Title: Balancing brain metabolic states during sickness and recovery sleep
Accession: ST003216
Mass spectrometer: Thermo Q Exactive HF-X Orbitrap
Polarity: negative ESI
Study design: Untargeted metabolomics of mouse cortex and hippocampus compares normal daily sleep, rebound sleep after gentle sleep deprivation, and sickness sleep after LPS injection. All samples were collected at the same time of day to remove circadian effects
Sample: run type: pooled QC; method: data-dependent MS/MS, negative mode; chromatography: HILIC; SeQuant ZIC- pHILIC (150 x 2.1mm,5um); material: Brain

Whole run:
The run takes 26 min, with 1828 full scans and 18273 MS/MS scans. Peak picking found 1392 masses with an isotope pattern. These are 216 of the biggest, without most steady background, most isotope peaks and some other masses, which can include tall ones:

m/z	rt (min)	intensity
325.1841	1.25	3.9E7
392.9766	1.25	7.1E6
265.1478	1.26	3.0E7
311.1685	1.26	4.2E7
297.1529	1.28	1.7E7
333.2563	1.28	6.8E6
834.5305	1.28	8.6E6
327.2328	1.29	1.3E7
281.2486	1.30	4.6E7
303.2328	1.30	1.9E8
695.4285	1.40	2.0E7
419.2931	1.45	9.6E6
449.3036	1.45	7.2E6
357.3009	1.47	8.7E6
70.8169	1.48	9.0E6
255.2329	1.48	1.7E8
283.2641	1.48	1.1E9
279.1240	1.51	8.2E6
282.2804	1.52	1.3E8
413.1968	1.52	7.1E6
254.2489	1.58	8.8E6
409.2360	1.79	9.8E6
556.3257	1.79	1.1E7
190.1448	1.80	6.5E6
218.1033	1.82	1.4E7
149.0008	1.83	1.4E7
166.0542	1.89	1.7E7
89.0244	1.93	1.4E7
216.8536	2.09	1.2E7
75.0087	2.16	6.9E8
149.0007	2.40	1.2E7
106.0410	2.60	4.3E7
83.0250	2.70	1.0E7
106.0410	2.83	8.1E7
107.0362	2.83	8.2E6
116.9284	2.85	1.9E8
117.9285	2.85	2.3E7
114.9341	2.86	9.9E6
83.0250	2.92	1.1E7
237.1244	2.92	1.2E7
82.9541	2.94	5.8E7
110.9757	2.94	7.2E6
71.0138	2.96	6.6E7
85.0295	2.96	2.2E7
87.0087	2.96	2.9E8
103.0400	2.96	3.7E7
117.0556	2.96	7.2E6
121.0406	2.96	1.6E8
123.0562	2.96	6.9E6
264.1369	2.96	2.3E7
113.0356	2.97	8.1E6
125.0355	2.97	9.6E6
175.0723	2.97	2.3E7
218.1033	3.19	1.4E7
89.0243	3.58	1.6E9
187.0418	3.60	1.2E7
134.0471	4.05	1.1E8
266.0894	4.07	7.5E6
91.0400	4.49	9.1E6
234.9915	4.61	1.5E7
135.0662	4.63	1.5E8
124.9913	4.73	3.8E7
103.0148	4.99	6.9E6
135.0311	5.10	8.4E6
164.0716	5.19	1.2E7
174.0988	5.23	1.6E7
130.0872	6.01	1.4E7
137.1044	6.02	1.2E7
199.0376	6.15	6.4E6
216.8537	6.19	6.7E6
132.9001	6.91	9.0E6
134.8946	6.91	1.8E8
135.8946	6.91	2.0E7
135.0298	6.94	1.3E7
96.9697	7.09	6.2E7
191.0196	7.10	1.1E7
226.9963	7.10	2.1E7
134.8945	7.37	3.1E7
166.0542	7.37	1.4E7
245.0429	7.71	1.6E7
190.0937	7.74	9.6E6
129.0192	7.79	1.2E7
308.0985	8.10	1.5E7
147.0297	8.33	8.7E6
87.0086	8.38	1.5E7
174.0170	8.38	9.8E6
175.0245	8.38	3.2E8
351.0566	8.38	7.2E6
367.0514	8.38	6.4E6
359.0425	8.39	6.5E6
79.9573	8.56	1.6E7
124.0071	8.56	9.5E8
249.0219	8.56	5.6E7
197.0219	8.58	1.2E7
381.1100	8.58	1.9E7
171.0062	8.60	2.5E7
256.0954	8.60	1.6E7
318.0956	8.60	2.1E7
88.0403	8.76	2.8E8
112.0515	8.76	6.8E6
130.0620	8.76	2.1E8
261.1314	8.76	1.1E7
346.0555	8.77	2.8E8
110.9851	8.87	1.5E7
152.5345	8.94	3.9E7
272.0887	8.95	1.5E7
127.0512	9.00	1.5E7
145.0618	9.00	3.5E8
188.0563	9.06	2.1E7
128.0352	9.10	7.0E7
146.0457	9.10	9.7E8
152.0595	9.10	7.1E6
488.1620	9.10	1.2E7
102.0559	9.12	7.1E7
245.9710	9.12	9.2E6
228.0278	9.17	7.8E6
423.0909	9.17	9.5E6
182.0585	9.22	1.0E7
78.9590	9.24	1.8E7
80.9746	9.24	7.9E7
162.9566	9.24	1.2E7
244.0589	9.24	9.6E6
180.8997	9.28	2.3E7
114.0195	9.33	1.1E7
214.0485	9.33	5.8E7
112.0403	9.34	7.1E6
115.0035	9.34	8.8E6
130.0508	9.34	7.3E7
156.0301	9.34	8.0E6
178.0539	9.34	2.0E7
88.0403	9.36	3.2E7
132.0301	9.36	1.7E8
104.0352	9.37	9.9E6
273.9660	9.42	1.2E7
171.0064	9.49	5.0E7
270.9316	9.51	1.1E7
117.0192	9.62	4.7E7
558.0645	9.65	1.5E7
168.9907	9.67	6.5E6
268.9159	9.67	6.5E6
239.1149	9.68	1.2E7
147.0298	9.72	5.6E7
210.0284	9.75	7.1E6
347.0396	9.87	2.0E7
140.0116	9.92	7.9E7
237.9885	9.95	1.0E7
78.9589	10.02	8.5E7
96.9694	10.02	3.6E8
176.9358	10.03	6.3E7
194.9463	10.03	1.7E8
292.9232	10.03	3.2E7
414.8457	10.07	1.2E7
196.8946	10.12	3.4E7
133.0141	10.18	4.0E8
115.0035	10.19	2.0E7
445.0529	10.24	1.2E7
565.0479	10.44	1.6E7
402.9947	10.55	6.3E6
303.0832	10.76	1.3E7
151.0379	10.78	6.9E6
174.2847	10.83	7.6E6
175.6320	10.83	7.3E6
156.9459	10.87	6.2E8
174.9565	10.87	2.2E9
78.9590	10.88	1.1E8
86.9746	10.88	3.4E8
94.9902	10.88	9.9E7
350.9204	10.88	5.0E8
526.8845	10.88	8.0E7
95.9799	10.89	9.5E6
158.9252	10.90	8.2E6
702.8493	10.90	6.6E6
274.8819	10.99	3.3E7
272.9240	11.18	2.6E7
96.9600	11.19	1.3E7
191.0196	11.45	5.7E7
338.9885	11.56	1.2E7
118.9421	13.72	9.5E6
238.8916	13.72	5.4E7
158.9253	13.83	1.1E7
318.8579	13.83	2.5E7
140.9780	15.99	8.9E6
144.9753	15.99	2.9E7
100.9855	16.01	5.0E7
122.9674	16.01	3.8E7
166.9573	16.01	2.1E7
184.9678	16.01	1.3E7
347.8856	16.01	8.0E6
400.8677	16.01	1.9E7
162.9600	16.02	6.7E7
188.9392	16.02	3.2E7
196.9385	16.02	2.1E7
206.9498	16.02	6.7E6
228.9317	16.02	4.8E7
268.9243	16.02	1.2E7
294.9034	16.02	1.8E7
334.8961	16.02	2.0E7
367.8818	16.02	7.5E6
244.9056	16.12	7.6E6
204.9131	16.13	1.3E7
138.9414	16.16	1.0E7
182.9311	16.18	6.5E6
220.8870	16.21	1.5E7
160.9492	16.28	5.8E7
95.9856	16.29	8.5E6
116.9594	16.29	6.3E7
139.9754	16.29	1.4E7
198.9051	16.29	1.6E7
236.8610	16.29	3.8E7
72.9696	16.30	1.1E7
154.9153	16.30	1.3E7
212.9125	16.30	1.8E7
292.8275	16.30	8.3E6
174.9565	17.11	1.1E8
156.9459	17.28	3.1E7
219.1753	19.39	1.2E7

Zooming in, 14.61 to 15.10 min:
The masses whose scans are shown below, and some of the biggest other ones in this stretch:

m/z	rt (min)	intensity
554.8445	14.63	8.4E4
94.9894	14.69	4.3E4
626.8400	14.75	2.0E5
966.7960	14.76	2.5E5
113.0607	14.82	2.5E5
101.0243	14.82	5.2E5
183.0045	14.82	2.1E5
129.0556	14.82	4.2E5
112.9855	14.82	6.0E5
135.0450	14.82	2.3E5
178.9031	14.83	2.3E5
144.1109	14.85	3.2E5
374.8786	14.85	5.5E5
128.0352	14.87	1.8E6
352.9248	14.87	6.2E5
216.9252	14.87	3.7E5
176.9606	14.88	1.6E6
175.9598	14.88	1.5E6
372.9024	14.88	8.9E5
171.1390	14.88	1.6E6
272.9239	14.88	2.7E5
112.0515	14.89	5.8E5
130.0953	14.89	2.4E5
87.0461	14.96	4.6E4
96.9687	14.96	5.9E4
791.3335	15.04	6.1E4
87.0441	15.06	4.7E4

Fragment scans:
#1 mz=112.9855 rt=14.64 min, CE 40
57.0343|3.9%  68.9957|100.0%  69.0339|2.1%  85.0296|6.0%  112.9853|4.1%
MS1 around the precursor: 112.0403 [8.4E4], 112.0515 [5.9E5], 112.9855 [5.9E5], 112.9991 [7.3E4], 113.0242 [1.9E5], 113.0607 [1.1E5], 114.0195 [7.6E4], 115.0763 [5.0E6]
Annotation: [M-H]- of C2HF3O2, probably Trifluoroacetic acid, O=C(O)C(F)(F)F. (p = 0.82). Likely class: Carboxylic acids and derivatives.
Possible structures for C2HF3O2 [M-H]- (probability):
  Trifluoroacetic acid, O=C(O)C(F)(F)F 0.82
  something else 0.18
Annotated peaks:
  68.9957: CF3- (CO2 lost)
  112.9853: precursor

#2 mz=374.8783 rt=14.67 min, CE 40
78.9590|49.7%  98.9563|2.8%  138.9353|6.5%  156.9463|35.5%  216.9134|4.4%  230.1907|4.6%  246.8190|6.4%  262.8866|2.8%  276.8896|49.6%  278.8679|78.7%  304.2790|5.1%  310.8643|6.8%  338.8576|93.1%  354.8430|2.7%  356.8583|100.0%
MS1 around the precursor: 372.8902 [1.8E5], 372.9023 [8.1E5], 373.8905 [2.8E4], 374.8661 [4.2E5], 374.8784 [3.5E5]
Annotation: Reads as inorganic or metal-containing ion. (p = 0.80) The spectrum may be mixed.

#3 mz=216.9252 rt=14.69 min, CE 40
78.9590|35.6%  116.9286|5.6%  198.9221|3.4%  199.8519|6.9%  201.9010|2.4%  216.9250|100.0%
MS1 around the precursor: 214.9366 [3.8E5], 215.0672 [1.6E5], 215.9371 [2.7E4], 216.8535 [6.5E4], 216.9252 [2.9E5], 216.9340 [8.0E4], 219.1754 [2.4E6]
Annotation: Reads as inorganic or metal-containing ion. (p = 0.80)

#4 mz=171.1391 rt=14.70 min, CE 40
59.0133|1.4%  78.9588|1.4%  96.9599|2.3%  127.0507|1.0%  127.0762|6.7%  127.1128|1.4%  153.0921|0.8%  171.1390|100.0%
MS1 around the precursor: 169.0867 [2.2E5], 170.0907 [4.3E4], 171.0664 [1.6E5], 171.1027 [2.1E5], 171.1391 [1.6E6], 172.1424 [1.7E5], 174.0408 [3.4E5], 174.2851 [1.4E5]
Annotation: C10H19O2-; most likely C10H20O2 as [M-H]-. No structure assigned. (p = 0.98).
Annotated peaks:
  59.0133: C2H3O2- (C8H16 lost)
  127.0762: C7H11O2- (C3H8 lost)
  127.1128: C8H15O- (C2H4O lost)
  171.1390: precursor

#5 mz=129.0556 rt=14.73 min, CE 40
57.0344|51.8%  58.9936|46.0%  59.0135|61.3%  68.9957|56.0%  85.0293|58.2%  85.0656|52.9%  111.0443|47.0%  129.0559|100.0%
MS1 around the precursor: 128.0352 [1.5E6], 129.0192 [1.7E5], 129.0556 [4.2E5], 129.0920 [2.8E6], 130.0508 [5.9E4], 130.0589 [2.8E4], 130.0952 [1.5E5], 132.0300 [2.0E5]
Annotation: Composition C6H9O3-; not identified further. (p = 1.00).
Annotated peaks:
  57.0344: C3H5O- (C3H4O2 lost)
  59.0135: C2H3O2- (C4H6O lost)
  85.0293: C4H5O2- (C2H4O lost)
  85.0656: C5H9O- (CO2 lost)
  111.0443: C6H7O2- (H2O lost)
  129.0559: precursor

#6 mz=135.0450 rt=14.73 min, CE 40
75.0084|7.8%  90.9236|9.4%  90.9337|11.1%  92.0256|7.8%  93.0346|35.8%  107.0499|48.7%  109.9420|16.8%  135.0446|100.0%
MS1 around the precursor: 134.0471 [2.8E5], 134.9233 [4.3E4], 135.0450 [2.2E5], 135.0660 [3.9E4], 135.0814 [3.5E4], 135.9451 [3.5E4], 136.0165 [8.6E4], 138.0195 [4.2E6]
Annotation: C8H7O2-; most likely C8H8O2 as [M-H]-. No structure assigned. (p = 1.00). Likely class: Benzene and substituted derivatives.
Possible structures for C8H8O2 [M-H]- (probability):
  Phenylacetic acid, O=C(O)Cc1ccccc1 0.14
  2-Hydroxyacetophenone, O=C(CO)c1ccccc1 0.14
  2'-Hydroxyacetophenone, CC(=O)c1ccccc1O 0.06
  3-Hydroxyacetophenone, CC(=O)c1cccc(O)c1 0.04
  Methyl benzoate, COC(=O)c1ccccc1 0.03
  something else 0.59
Annotated peaks:
  93.0346: C6H5O- (C2H2O lost)
  107.0499: C7H7O- (CO lost)
  135.0446: precursor

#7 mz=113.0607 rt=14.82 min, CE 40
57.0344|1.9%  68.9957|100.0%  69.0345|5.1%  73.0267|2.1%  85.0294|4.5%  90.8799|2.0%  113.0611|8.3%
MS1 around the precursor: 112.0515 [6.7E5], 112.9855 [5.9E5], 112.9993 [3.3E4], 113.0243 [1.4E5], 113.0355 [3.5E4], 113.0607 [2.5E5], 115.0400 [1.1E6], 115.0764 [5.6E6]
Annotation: C6H9O2-; most likely C6H10O2 as [M-H]-. No structure assigned. Some main peaks are unassigned, so the spectrum may be mixed. The spectrum may be mixed.

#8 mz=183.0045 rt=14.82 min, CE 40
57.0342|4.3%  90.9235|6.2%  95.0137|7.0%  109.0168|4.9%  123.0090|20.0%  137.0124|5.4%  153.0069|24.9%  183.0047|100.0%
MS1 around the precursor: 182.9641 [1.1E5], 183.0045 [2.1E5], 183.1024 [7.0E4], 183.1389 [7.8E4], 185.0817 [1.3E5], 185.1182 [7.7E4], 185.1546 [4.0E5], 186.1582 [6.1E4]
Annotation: C6H3N2O5-; most likely C6H4N2O5 as [M-H]-. No structure assigned. The spectrum may be mixed.

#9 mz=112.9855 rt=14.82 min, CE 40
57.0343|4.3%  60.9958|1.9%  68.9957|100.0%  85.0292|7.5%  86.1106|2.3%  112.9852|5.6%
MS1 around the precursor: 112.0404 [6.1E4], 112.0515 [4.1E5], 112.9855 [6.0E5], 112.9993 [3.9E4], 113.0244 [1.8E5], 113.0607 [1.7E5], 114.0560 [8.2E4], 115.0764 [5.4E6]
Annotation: [M-H]- of C2HF3O2, probably Trifluoroacetic acid, O=C(O)C(F)(F)F. (p = 0.81). Likely class: Carboxylic acids and derivatives.
Possible structures for C2HF3O2 [M-H]- (probability):
  Trifluoroacetic acid, O=C(O)C(F)(F)F 0.81
  something else 0.19
Annotated peaks:
  68.9957: CF3- (CO2 lost)
  112.9852: precursor

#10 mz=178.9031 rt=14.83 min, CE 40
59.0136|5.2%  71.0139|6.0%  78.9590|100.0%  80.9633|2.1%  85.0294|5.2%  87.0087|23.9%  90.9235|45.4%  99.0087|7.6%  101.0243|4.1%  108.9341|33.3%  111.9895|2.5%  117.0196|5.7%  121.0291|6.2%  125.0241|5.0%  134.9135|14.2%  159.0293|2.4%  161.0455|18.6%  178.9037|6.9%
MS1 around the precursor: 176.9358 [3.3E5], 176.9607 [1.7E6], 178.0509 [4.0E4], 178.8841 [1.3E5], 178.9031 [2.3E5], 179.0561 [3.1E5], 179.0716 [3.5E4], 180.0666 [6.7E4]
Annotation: Formula: undetermined. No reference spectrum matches. The spectrum may be mixed.

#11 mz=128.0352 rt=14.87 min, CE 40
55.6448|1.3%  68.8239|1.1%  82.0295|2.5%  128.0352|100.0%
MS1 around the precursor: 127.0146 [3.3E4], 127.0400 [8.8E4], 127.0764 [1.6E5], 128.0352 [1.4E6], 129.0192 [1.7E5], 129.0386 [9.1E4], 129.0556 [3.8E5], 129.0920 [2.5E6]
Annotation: Composition C5H6NO3-; not identified further. This scan alone may not settle the call. (p = 0.98).
Annotated peaks:
  82.0295: C4H4NO- (CH2O2 lost)
  128.0352: precursor

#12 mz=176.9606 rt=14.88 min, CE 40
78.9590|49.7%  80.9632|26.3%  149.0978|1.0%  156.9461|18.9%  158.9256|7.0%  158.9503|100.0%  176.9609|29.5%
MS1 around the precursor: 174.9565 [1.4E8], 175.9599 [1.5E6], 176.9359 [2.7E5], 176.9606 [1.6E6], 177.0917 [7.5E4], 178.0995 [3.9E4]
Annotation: Reads as inorganic or metal-containing ion. (p = 0.80)

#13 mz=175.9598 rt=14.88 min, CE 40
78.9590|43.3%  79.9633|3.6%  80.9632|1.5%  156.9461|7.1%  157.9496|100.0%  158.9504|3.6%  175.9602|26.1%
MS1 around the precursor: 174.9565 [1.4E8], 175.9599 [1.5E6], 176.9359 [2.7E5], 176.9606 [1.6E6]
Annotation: Reads as inorganic or metal-containing ion. (p = 0.80)

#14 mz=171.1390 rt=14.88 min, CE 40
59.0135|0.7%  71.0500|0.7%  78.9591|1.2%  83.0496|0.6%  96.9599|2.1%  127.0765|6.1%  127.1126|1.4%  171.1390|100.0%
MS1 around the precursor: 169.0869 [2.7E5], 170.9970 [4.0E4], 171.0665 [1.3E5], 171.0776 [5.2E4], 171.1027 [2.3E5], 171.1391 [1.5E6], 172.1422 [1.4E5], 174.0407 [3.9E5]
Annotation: C10H19O2-; most likely C10H20O2 as [M-H]-. No structure assigned. (p = 0.99).
Annotated peaks:
  59.0135: C2H3O2- (C8H16 lost)
  71.0500: C4H7O- (C6H12O lost)
  83.0496: C5H7O- (C5H12O lost)
  127.0765: C7H11O2- (C3H8 lost)
  127.1126: C8H15O- (C2H4O lost)
  171.1390: precursor

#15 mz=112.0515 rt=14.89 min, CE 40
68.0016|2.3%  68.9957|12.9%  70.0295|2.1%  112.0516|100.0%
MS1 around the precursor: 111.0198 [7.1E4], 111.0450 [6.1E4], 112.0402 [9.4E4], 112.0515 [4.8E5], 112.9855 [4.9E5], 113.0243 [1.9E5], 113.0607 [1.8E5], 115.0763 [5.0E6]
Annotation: Composition C4H6N3O-; not identified further.

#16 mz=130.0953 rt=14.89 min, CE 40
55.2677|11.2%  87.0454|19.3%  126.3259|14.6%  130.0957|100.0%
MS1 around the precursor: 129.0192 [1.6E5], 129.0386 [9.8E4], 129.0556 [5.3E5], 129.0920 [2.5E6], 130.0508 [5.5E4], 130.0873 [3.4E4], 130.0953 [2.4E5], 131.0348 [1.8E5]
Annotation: Composition C7H13O2-; not identified further. What was isolated is the M+1 isotope of that ion.

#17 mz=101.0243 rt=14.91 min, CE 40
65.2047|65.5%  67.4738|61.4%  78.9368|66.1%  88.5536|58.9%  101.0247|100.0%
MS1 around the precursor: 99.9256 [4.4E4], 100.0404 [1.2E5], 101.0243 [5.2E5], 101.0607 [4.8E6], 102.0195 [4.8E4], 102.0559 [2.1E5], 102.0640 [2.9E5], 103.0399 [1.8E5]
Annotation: Ion formula probably C4H5O3-. This scan alone may not settle the call. The spectrum may be mixed.

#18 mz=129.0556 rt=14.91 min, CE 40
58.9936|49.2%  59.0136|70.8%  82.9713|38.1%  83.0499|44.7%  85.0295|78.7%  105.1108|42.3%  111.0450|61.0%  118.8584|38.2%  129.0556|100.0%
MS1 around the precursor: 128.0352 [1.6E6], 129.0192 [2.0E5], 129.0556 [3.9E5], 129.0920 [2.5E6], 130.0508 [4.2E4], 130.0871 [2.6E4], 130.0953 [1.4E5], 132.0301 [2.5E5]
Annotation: Composition C6H9O3-; not identified further. (p = 0.98).
Annotated peaks:
  59.0136: C2H3O2- (C4H6O lost)
  83.0499: C5H7O- (CH2O2 lost)
  85.0295: C4H5O2- (C2H4O lost)
  111.0450: C6H7O2- (H2O lost)
  129.0556: precursor

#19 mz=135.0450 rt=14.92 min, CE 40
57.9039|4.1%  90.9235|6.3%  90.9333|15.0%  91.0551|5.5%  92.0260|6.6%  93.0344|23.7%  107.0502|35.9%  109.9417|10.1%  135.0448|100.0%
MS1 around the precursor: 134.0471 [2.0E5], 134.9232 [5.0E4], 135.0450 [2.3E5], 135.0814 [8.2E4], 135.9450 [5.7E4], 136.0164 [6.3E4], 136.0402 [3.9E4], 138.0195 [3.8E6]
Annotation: C8H7O2-; most likely C8H8O2 as [M-H]-. No structure assigned. (p = 1.00).
Possible structures for C8H8O2 [M-H]- (probability):
  Phenylacetic acid, O=C(O)Cc1ccccc1 0.14
  2-Hydroxyacetophenone, O=C(CO)c1ccccc1 0.14
  2'-Hydroxyacetophenone, CC(=O)c1ccccc1O 0.06
  3-Hydroxyacetophenone, CC(=O)c1cccc(O)c1 0.04
  Methyl benzoate, COC(=O)c1ccccc1 0.03
  something else 0.59
Annotated peaks:
  91.0551: C7H7- (CO2 lost)
  92.0260: C6H4O-•
  93.0344: C6H5O- (C2H2O lost)
  107.0502: C7H7O- (CO lost)
  135.0448: precursor

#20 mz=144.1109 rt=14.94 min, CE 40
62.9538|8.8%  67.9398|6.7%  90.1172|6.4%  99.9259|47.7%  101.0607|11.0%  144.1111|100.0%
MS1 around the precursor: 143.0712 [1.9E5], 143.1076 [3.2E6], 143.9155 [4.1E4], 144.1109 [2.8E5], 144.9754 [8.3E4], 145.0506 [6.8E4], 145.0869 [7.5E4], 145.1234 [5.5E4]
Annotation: Ion formula probably C8H15O2-. What was isolated is the M+1 isotope of that ion.

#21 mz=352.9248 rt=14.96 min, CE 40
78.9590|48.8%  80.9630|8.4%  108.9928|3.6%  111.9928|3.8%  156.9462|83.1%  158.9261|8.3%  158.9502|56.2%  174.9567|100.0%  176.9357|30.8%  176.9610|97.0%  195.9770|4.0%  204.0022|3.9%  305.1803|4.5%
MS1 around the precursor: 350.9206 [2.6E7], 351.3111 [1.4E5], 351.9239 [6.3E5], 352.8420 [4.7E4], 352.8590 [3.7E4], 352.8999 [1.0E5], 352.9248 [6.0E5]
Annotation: Reads as inorganic or metal-containing ion. (p = 0.80)

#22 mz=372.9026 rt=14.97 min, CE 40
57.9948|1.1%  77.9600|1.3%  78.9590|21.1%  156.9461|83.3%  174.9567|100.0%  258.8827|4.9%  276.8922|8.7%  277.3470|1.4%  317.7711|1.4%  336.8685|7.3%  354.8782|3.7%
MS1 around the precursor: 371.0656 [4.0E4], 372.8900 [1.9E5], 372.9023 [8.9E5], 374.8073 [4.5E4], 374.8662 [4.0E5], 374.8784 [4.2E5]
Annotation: Reads as inorganic or metal-containing ion. (p = 0.80)

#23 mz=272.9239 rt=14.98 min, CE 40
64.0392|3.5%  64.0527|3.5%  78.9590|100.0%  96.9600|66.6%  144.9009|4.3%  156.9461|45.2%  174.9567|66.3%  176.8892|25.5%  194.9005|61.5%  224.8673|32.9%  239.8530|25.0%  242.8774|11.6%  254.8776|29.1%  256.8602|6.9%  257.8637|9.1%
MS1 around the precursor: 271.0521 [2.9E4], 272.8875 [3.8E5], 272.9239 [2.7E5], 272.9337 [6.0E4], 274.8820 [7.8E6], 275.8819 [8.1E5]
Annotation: Reads as inorganic or metal-containing ion. (p = 0.80) The spectrum may be mixed.

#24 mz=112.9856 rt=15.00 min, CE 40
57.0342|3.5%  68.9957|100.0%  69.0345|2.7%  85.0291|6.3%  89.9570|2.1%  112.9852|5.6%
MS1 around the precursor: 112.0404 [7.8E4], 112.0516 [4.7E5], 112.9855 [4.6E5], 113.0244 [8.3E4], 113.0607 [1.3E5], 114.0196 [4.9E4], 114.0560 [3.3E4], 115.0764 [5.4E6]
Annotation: [M-H]- of C2HF3O2, probably Trifluoroacetic acid, O=C(O)C(F)(F)F. (p = 0.82). Likely class: Carboxylic acids and derivatives.
Possible structures for C2HF3O2 [M-H]- (probability):
  Trifluoroacetic acid, O=C(O)C(F)(F)F 0.82
  something else 0.18
Annotated peaks:
  68.9957: CF3- (CO2 lost)
  112.9852: precursor

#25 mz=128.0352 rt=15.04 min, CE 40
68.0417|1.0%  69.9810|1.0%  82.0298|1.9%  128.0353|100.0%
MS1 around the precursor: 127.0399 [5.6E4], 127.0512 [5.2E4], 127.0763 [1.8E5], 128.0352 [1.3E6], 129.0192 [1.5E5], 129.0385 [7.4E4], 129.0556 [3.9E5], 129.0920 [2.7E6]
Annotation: Composition C5H6NO3-; not identified further.

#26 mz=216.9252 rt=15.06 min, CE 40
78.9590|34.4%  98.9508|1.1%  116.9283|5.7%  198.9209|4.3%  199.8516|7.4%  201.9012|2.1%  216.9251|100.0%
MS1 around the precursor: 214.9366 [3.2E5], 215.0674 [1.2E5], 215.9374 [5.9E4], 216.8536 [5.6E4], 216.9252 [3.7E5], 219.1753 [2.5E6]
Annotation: Reads as inorganic or metal-containing ion. (p = 0.80)

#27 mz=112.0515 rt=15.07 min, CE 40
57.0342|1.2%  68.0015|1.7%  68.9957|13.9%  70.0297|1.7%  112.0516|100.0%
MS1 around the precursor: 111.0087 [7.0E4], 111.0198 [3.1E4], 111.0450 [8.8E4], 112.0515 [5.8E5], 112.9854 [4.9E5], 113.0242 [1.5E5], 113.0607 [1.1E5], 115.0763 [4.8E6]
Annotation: Composition C4H6N3O-; not identified further.

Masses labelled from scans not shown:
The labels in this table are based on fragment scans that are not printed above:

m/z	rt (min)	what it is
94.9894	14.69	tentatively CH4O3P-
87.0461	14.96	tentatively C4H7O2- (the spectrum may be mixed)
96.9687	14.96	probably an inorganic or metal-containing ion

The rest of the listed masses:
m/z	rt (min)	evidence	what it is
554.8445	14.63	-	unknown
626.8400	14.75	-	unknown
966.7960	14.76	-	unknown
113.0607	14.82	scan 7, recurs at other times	probably C6H10O2 [M-H]- (the spectrum may be mixed) (perhaps background, or a peak's tail)
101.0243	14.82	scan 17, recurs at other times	tentatively C4H5O3- (the spectrum may be mixed) (perhaps background, or a peak's tail)
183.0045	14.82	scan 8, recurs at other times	probably C6H4N2O5 [M-H]- (the spectrum may be mixed) (perhaps background, or a peak's tail)
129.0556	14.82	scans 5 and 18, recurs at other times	C6H9O3- (perhaps background, or a peak's tail)
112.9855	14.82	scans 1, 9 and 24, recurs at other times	likely Trifluoroacetic acid, C2HF3O2 [M-H]-, usually a lab contaminant (perhaps background, or a peak's tail)
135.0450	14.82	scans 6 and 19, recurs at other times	probably C8H8O2 [M-H]- (perhaps background, or a peak's tail)
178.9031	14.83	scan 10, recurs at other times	unknown (perhaps background, or a peak's tail)
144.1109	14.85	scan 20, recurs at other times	perhaps an isotope peak of C8H15O2- (perhaps background, or a peak's tail)
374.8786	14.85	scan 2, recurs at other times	probably an inorganic or metal-containing ion (perhaps background, or a peak's tail)
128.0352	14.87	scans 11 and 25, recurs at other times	probably C5H6NO3- (perhaps background, or a peak's tail)
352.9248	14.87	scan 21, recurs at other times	probably an inorganic or metal-containing ion (perhaps background, or a peak's tail)
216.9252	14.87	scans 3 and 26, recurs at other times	probably an inorganic or metal-containing ion (perhaps background, or a peak's tail)
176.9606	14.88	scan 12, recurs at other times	probably an inorganic or metal-containing ion (perhaps background, or a peak's tail)
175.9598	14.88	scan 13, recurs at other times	probably an inorganic or metal-containing ion (perhaps background, or a peak's tail)
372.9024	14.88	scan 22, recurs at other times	probably an inorganic or metal-containing ion (perhaps background, or a peak's tail)
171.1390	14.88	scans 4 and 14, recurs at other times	probably C10H20O2 [M-H]- (perhaps background, or a peak's tail)
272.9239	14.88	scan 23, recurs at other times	probably an inorganic or metal-containing ion (perhaps background, or a peak's tail)
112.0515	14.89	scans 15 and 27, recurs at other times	probably C4H6N3O- (perhaps background, or a peak's tail)
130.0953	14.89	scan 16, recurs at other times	perhaps an isotope peak of C7H13O2- (perhaps background, or a peak's tail)
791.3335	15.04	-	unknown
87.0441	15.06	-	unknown